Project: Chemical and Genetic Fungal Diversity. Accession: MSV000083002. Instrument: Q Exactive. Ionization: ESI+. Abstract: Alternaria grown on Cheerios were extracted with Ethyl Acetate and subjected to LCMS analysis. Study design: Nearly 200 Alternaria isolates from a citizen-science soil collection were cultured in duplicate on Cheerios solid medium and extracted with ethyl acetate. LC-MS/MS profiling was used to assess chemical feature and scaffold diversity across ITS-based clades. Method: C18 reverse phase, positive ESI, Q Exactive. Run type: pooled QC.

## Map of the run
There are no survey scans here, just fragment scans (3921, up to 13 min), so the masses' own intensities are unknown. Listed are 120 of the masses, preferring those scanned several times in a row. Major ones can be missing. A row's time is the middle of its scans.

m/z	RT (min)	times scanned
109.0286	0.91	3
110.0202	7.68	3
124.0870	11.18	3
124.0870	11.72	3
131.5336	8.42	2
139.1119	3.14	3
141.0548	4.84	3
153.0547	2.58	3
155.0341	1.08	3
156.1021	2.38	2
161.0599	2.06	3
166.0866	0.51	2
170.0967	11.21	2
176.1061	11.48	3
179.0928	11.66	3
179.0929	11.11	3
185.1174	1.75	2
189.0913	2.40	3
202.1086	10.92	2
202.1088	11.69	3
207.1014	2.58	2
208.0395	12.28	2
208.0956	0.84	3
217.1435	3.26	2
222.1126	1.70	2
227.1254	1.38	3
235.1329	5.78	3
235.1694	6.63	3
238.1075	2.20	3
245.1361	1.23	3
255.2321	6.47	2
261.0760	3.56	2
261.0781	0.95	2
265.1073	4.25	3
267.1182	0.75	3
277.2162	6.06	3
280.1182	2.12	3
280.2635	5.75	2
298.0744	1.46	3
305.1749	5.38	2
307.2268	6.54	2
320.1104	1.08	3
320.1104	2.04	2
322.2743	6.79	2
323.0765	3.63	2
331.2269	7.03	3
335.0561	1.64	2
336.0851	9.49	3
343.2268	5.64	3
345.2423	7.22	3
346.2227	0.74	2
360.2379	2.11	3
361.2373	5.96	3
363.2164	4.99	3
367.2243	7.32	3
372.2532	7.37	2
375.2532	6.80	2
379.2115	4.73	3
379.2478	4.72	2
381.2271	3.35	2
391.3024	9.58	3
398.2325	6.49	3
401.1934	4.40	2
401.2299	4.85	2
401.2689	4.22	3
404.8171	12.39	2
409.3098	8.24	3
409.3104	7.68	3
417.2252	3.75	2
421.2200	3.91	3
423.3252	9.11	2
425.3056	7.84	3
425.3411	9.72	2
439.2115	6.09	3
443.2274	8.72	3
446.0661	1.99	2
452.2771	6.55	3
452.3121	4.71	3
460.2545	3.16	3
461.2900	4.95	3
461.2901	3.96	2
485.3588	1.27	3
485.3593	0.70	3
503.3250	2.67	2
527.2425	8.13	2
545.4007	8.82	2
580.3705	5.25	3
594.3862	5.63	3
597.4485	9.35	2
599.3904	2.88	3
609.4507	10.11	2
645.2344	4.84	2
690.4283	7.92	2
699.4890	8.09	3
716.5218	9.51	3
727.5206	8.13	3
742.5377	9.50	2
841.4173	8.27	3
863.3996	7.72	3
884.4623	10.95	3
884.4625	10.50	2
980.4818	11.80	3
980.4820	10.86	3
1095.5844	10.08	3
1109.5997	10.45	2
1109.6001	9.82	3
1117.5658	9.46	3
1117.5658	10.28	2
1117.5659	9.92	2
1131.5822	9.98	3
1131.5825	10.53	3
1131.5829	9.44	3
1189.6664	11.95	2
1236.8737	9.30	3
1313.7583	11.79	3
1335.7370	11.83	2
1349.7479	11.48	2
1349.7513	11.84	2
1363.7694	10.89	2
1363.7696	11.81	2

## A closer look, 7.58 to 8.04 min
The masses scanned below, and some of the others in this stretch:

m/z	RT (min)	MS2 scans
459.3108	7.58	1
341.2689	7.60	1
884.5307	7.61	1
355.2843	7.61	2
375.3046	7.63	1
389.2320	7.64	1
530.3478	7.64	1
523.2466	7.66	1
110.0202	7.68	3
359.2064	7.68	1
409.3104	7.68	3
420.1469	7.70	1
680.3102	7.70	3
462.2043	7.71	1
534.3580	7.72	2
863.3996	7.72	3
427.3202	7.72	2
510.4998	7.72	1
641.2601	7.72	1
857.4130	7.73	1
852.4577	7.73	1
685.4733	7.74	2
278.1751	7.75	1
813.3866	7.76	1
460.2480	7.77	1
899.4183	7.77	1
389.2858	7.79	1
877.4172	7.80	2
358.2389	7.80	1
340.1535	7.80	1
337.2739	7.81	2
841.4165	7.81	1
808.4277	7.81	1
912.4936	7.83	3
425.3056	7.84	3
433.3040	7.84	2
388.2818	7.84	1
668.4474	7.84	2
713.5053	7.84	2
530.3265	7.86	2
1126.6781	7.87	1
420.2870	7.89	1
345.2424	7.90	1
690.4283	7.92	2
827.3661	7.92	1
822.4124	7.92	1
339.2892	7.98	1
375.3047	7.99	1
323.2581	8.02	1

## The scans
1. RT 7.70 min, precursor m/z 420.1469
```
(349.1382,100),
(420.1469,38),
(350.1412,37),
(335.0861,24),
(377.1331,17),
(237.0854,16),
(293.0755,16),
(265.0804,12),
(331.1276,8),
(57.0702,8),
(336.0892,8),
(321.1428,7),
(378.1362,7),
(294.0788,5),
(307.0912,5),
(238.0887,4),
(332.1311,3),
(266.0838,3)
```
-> Fragments with one fitting formula: 57.0702 C4H9+. No confident formula. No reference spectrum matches.

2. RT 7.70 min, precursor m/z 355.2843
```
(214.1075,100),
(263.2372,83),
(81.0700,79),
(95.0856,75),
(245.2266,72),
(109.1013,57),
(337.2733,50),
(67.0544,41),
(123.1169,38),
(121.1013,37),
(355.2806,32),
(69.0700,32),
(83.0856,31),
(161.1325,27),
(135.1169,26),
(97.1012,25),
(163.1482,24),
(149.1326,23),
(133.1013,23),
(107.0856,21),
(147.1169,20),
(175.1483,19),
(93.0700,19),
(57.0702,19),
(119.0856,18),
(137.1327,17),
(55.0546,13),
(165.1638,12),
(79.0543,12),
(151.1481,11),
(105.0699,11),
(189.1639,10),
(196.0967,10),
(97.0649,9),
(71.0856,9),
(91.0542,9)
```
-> Ion formula C21H39O4+; adduct and structure open.
Peak assignments: 55.0546 = C4H7+ | 57.0702 = C4H9+ | 67.0544 = C5H7+ | 69.0700 = C5H9+ | 71.0856 = C5H11+ | 79.0543 = C6H7+ | 81.0700 = C6H9+ | 83.0856 = C6H11+ | 91.0542 = C7H7+ | 93.0700 = C7H9+ | 95.0856 = C7H11+ | 97.0649 = C6H9O+ | 97.1012 = C7H13+ | 105.0699 = C8H9+ | 107.0856 = C8H11+ | 109.1013 = C8H13+ | 119.0856 = C9H11+ | 121.1013 = C9H13+ | 123.1169 = C9H15+ | 133.1013 = C10H13+ | 135.1169 = C10H15+ | 137.1327 = C10H17+ | 147.1169 = C11H15+ | 149.1326 = C11H17+ | 151.1481 = C11H19+ | 161.1325 = C12H17+ | 163.1482 = C12H19+ | 165.1638 = C12H21+ | 175.1483 = C13H19+ | 189.1639 = C14H21+ | 245.2266 = C18H29+ | 263.2372 = C18H31O+ loss of C3H8O3 | 337.2733 = C21H37O3+ loss of H2O | 355.2806 = precursor

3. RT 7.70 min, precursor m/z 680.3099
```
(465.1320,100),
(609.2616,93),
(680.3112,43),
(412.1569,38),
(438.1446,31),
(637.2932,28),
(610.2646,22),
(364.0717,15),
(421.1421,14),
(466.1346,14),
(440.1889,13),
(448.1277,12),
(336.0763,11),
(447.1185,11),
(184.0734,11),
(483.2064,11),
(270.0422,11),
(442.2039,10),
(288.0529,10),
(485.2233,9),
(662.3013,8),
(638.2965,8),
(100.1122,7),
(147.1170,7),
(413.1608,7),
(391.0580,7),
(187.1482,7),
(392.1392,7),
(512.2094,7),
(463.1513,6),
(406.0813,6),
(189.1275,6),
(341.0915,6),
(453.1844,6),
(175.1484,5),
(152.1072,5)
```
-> Fragments with one fitting formula: 152.1072 C9H14NO+, 147.1170 C11H15+, 100.1122 C6H14N+. No confident formula. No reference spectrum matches.

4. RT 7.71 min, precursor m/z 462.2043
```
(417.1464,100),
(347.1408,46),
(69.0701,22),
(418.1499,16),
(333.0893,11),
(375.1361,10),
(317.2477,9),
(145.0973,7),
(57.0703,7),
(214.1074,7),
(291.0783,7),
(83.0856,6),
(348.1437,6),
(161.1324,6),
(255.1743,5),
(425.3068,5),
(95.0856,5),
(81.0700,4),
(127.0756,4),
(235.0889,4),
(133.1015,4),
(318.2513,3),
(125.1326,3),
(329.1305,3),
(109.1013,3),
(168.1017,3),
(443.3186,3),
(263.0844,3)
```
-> Losses from the precursor: C2H7N to 417.1464. Fragments with one fitting formula: 161.1324 C12H17+, 145.0973 C6H13N2O2+, 83.0856 C6H11+, 69.0701 C5H9+, 57.0703 C4H9+. Candidate ion formulas, none certain: C24H33NO6P+ 0.21. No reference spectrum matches.

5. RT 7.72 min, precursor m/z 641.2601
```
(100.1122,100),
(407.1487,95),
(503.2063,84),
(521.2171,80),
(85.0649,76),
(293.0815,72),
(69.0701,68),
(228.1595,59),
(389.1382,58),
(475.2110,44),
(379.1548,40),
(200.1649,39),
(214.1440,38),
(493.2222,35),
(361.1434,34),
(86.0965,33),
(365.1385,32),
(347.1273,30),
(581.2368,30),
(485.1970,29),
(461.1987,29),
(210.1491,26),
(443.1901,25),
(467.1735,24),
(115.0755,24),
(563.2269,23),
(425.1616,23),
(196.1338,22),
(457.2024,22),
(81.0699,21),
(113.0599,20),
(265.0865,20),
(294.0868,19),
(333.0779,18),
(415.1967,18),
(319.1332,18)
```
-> Fragments with one fitting formula: 115.0755 C6H11O2+, 113.0599 C6H9O2+, 100.1122 C6H14N+, 86.0965 C5H12N+, 85.0649 C5H9O+, 81.0699 C6H9+, 69.0701 C5H9+. Possible markers: 86.0965 (leucine or isoleucine immonium). Candidate ion formulas, none certain: C35H37N4O8+ 0.10. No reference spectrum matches.

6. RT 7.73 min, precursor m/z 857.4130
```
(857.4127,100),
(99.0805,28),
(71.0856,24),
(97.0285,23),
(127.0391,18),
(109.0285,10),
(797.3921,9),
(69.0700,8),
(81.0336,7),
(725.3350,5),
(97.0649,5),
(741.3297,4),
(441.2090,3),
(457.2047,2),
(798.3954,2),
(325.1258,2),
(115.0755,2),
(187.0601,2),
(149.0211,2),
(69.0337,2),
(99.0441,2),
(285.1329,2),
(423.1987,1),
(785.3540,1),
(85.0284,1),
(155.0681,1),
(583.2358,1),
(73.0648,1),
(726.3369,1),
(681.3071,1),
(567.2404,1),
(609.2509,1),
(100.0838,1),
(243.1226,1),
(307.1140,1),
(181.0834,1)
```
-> Losses from the precursor: C2H4O2 to 797.3921. Fragments with one fitting formula: 127.0391 C6H7O3+, 115.0755 C6H11O2+, 109.0285 C6H5O2+, 99.0805 C6H11O+, 99.0441 C5H7O2+, 97.0649 C6H9O+, 97.0285 C5H5O2+, 81.0336 C5H5O+, 71.0856 C5H11+, 69.0700 C5H9+, 69.0337 C4H5O+. No confident formula. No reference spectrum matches.

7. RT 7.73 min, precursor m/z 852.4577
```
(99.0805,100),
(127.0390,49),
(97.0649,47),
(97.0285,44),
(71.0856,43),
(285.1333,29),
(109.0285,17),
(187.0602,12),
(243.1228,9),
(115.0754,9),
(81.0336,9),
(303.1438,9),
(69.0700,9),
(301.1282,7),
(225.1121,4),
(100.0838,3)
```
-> Fragments with one fitting formula: 127.0390 C6H7O3+, 115.0754 C6H11O2+, 109.0285 C6H5O2+, 99.0805 C6H11O+, 97.0649 C6H9O+, 97.0285 C5H5O2+, 81.0336 C5H5O+, 71.0856 C5H11+, 69.0700 C5H9+. No confident formula. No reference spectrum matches.

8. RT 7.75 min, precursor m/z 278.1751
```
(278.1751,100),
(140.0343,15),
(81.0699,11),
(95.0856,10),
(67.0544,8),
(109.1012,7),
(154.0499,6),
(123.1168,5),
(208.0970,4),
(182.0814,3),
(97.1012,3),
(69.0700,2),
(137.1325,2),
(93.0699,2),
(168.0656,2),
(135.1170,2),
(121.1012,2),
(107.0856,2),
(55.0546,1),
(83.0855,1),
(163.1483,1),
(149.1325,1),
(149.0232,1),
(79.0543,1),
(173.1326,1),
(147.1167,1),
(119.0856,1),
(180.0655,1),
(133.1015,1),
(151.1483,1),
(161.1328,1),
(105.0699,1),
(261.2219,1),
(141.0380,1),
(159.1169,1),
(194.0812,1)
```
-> C16H24NO3+; most likely C16H23NO3 as [M+H]+. No structure assigned.
Possible structures for C16H23NO3 [M+H]+ (probability): Cordypyridone B, C=CC1(C)CC(C)CC(C)C1c1c(O)ccn(O)c1=O: 33% | CC1CC(C)C2c3c(ccn(O)c3=O)OC(C)C2(C)C1: 16% | C=CCC1CC(C)CC(C)C1c1c(O)ccn(O)c1=O: 12% | Hypocrellutin A, CC1CC(C)C2c3c(ccn(O)c3=O)OC(C)(C1)C2C: 10% | not listed: 29%
Peak assignments: 55.0546 = C4H7+ | 67.0544 = C5H7+ | 69.0700 = C5H9+ | 79.0543 = C6H7+ | 81.0699 = C6H9+ | 83.0855 = C6H11+ | 93.0699 = C7H9+ | 95.0856 = C7H11+ | 97.1012 = C7H13+ | 105.0699 = C8H9+ | 107.0856 = C8H11+ | 109.1012 = C8H13+ | 119.0856 = C9H11+ | 121.1012 = C9H13+ | 123.1168 = C9H15+ | 133.1015 = C10H13+ | 135.1170 = C10H15+ | 137.1325 = C10H17+ | 140.0343 = C6H6NO3+ | 147.1167 = C11H15+ | 149.0232 = C8H5O3+ | 149.1325 = C11H17+ | 151.1483 = C11H19+ | 154.0499 = C7H8NO3+ | 159.1169 = C12H15+ | 161.1328 = C12H17+ | 163.1483 = C12H19+ | 168.0656 = C8H10NO3+ | 173.1326 = C13H17+ | 180.0655 = C9H10NO3+ loss of C7H14 | 182.0814 = C9H12NO3+ loss of C7H12 | 194.0812 = C10H12NO3+ loss of C6H12 | 208.0970 = C11H14NO3+ loss of C5H10 | 278.1751 = precursor

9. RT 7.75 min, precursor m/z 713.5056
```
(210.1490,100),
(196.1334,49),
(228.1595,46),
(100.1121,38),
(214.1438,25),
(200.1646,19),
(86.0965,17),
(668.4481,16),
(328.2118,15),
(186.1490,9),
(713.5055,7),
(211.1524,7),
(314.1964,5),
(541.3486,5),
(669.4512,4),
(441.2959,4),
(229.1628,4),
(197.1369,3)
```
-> Losses from the precursor: C2H7N to 668.4481. Candidate ion formulas, none certain: C37H69N4O9+ 0.66. Under C37H69N4O9+: fragment formulas: 668.4481 C35H62N3O9+, 541.3486 C28H49N2O8+, 441.2959 C23H41N2O6+, 328.2118 C17H30NO5+, 314.1964 C16H28NO5+, 228.1595 C12H22NO3+, 214.1438 C11H20NO3+, 210.1490 C12H20NO2+, 200.1646 C11H22NO2+, 196.1334 C11H18NO2+, 186.1490 C10H20NO2+, 100.1121 C6H14N+, 86.0965 C5H12N+. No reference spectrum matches.

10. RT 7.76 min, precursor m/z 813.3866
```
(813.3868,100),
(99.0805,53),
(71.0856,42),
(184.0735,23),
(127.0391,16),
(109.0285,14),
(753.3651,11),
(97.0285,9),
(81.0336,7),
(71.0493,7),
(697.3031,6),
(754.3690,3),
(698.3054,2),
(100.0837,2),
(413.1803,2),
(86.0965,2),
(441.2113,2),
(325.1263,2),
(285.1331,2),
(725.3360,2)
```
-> Losses from the precursor: C2H4O2 to 753.3651. Fragments with one fitting formula: 127.0391 C6H7O3+, 109.0285 C6H5O2+, 99.0805 C6H11O+, 97.0285 C5H5O2+, 81.0336 C5H5O+, 71.0856 C5H11+, 71.0493 C4H7O+. No confident formula. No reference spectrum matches.

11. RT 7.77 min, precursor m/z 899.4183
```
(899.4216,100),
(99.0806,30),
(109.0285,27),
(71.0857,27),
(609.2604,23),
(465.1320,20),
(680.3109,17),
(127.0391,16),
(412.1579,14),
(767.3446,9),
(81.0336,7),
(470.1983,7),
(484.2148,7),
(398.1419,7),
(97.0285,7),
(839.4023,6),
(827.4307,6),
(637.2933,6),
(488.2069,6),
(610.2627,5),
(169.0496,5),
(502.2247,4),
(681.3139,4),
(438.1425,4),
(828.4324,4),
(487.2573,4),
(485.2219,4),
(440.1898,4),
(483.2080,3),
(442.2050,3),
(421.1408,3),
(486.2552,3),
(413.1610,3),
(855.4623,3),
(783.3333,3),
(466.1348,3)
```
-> Fragments with one fitting formula: 169.0496 C8H9O4+, 127.0391 C6H7O3+, 109.0285 C6H5O2+, 99.0806 C6H11O+, 97.0285 C5H5O2+, 81.0336 C5H5O+, 71.0857 C5H11+. No confident formula. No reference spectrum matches.

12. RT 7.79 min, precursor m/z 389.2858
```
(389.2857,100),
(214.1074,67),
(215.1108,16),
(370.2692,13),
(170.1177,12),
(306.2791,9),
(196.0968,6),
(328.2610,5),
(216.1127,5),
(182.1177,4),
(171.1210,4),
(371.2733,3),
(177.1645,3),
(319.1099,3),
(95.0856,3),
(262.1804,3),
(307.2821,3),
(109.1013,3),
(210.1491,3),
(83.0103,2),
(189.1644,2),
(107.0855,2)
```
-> Fragments with one fitting formula: 170.1177 C9H16NO2+. No confident formula. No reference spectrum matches.

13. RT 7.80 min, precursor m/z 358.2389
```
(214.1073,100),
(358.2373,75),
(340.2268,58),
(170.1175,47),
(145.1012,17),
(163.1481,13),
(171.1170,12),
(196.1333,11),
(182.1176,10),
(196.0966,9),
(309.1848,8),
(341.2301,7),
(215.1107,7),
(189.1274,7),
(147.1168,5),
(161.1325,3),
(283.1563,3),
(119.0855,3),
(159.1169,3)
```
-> Ion formula C22H32NO3+; adduct and structure open. May be an in-source fragment.
Peak assignments: 145.1012 = C11H13+ | 147.1168 = C11H15+ | 163.1481 = C12H19+ | 170.1175 = C9H16NO2+ | 171.1170 = C13H15+ | 182.1176 = C10H16NO2+ | 189.1274 = C13H17O+ | 196.0966 = C10H14NO3+ | 196.1333 = C11H18NO2+ | 309.1848 = C21H25O2+ | 340.2268 = C22H30NO2+ loss of H2O | 358.2373 = precursor

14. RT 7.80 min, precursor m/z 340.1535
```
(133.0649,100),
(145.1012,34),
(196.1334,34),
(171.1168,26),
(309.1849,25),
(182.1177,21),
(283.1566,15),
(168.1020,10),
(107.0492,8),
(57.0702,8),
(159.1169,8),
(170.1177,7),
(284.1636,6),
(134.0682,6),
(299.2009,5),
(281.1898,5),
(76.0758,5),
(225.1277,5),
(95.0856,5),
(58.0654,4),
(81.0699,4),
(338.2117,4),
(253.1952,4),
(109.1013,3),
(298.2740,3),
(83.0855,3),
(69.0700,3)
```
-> Fragments with one fitting formula: 171.1168 C13H15+, 170.1177 C9H16NO2+, 159.1169 C12H15+, 145.1012 C11H13+, 107.0492 C7H7O+, 57.0702 C4H9+. Candidate ion formulas, none certain: C20H22NO4+ 0.36. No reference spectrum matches.

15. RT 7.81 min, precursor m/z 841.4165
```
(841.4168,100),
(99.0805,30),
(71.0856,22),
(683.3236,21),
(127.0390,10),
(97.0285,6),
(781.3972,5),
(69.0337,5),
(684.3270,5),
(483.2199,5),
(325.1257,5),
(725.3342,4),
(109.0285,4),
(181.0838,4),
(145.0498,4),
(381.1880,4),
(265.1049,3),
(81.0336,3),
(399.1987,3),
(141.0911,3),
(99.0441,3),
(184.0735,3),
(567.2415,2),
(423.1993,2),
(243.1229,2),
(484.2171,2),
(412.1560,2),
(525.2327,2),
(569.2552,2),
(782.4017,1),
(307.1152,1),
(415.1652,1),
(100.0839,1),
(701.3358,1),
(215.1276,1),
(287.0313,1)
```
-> Ion formula probably C40H66NaO17+.
Peak assignments: 69.0337 = C4H5O+ | 71.0856 = C5H11+ | 81.0336 = C5H5O+ | 97.0285 = C5H5O2+ | 99.0441 = C5H7O2+ | 99.0805 = C6H11O+ | 109.0285 = C6H5O2+ | 127.0390 = C6H7O3+ | 141.0911 = C8H13O2+ | 145.0498 = C6H9O4+ | 181.0838 = C8H14NaO3+ | 215.1276 = C11H19O4+ | 243.1229 = C12H19O5+ | 265.1049 = C12H18NaO5+ | 307.1152 = C14H20NaO6+ | 325.1257 = C14H22NaO7+ | 381.1880 = C18H30NaO7+ | 399.1987 = C18H32NaO8+ | 423.1993 = C20H32NaO8+ | 483.2199 = C22H36NaO10+ | 567.2415 = C26H40NaO12+ | 569.2552 = C26H42NaO12+ | 683.3236 = C32H52NaO14+ | 725.3342 = C34H54NaO15+ | 781.3972 = C38H62NaO15+ loss of C2H4O2 | 841.4168 = precursor

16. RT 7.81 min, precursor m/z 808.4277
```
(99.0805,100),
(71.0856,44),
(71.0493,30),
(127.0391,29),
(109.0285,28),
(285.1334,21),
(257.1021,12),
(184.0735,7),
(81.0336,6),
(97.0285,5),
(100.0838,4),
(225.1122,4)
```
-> Fragments with one fitting formula: 127.0391 C6H7O3+, 109.0285 C6H5O2+, 99.0805 C6H11O+, 81.0336 C5H5O+, 71.0856 C5H11+, 71.0493 C4H7O+. No confident formula. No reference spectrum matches.

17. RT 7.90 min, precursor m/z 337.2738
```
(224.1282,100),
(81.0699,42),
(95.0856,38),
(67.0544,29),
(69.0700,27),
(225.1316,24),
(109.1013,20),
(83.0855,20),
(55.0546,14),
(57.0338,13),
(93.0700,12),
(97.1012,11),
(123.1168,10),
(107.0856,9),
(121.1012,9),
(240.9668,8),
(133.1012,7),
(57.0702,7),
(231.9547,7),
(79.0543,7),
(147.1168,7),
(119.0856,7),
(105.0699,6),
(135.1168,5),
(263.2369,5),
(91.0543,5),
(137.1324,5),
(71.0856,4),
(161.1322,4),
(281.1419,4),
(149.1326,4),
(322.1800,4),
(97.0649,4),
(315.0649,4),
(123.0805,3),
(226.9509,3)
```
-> Ion formula C21H37O3+; adduct and structure open.
Peak assignments: 55.0546 = C4H7+ | 57.0338 = C3H5O+ | 57.0702 = C4H9+ | 67.0544 = C5H7+ | 69.0700 = C5H9+ | 71.0856 = C5H11+ | 79.0543 = C6H7+ | 81.0699 = C6H9+ | 83.0855 = C6H11+ | 91.0543 = C7H7+ | 93.0700 = C7H9+ | 95.0856 = C7H11+ | 97.1012 = C7H13+ | 105.0699 = C8H9+ | 107.0856 = C8H11+ | 109.1013 = C8H13+ | 119.0856 = C9H11+ | 121.1012 = C9H13+ | 123.1168 = C9H15+ | 133.1012 = C10H13+ | 135.1168 = C10H15+ | 137.1324 = C10H17+ | 147.1168 = C11H15+ | 149.1326 = C11H17+ | 161.1322 = C12H17+ | 263.2369 = C18H31O+ loss of C3H6O2

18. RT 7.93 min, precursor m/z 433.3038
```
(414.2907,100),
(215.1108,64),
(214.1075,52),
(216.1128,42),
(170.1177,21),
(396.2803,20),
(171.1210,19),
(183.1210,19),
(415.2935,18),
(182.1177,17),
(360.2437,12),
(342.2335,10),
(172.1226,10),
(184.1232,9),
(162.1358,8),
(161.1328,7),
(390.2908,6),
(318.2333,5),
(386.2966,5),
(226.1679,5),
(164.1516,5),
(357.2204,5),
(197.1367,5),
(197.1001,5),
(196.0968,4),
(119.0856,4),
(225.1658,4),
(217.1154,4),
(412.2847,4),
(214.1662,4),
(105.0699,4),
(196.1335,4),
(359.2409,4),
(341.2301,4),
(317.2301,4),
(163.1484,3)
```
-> Fragments with one fitting formula: 170.1177 C9H16NO2+, 161.1328 C12H17+. No confident formula. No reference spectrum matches.

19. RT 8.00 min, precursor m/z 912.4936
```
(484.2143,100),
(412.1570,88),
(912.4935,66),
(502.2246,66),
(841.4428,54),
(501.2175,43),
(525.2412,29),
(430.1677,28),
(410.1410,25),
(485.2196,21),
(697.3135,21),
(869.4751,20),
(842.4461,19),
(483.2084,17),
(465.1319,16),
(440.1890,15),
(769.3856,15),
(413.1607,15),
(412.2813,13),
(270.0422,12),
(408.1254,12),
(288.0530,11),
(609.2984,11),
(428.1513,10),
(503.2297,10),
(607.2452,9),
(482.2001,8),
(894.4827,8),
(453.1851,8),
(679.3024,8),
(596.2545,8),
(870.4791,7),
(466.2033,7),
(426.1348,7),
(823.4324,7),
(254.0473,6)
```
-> No confident formula. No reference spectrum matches.

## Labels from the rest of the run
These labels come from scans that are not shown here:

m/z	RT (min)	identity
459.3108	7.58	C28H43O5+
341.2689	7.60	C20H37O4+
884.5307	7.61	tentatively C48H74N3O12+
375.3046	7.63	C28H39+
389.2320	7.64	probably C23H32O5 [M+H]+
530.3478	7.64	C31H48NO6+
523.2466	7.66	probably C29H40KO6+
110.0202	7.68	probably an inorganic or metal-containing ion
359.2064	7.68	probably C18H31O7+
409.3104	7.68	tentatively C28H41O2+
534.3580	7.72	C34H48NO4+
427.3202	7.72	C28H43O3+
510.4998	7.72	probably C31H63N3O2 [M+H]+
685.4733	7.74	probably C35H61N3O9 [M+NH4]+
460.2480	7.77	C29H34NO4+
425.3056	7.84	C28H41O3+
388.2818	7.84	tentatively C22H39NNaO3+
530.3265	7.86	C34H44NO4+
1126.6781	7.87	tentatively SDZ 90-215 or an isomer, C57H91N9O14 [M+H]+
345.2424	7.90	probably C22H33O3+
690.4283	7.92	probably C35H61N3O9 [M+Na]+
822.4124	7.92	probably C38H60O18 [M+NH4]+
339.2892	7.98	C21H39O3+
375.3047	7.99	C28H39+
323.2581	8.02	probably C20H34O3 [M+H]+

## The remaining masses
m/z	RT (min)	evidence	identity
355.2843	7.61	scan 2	C21H39O4+
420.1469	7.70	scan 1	unassigned
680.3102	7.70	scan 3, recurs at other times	unassigned (perhaps background, or a peak's tail)
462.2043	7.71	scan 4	unassigned
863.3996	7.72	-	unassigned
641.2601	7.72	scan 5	unassigned
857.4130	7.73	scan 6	unassigned
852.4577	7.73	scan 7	unassigned
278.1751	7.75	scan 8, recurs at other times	probably C16H23NO3 [M+H]+ (perhaps background, or a peak's tail)
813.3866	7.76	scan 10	unassigned
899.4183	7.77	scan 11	unassigned
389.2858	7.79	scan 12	unassigned
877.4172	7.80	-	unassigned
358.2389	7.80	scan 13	probably C22H32NO3+
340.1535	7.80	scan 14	unassigned
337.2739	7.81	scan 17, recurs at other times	C21H37O3+ (perhaps background, or a peak's tail)
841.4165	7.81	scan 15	tentatively C40H66NaO17+
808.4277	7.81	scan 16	unassigned
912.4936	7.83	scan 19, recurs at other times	unassigned (perhaps background, or a peak's tail)
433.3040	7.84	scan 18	unassigned
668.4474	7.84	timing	probably [M+H]+ of the molecule that gives 690.4283 (C35H61N3O9)
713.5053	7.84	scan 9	unassigned
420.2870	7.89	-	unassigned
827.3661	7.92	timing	probably [M+Na]+ of the molecule that gives 822.4124 (C38H60O18)

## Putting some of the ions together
- At 7.92 min, 2 masses probably come from one molecule, C35H61N3O9: 690.4283 [M+Na]+ and 668.4474 [M+H]+.
- At 7.92 min, 2 masses probably come from one molecule, C38H60O18: 822.4124 [M+NH4]+ and 827.3661 [M+Na]+.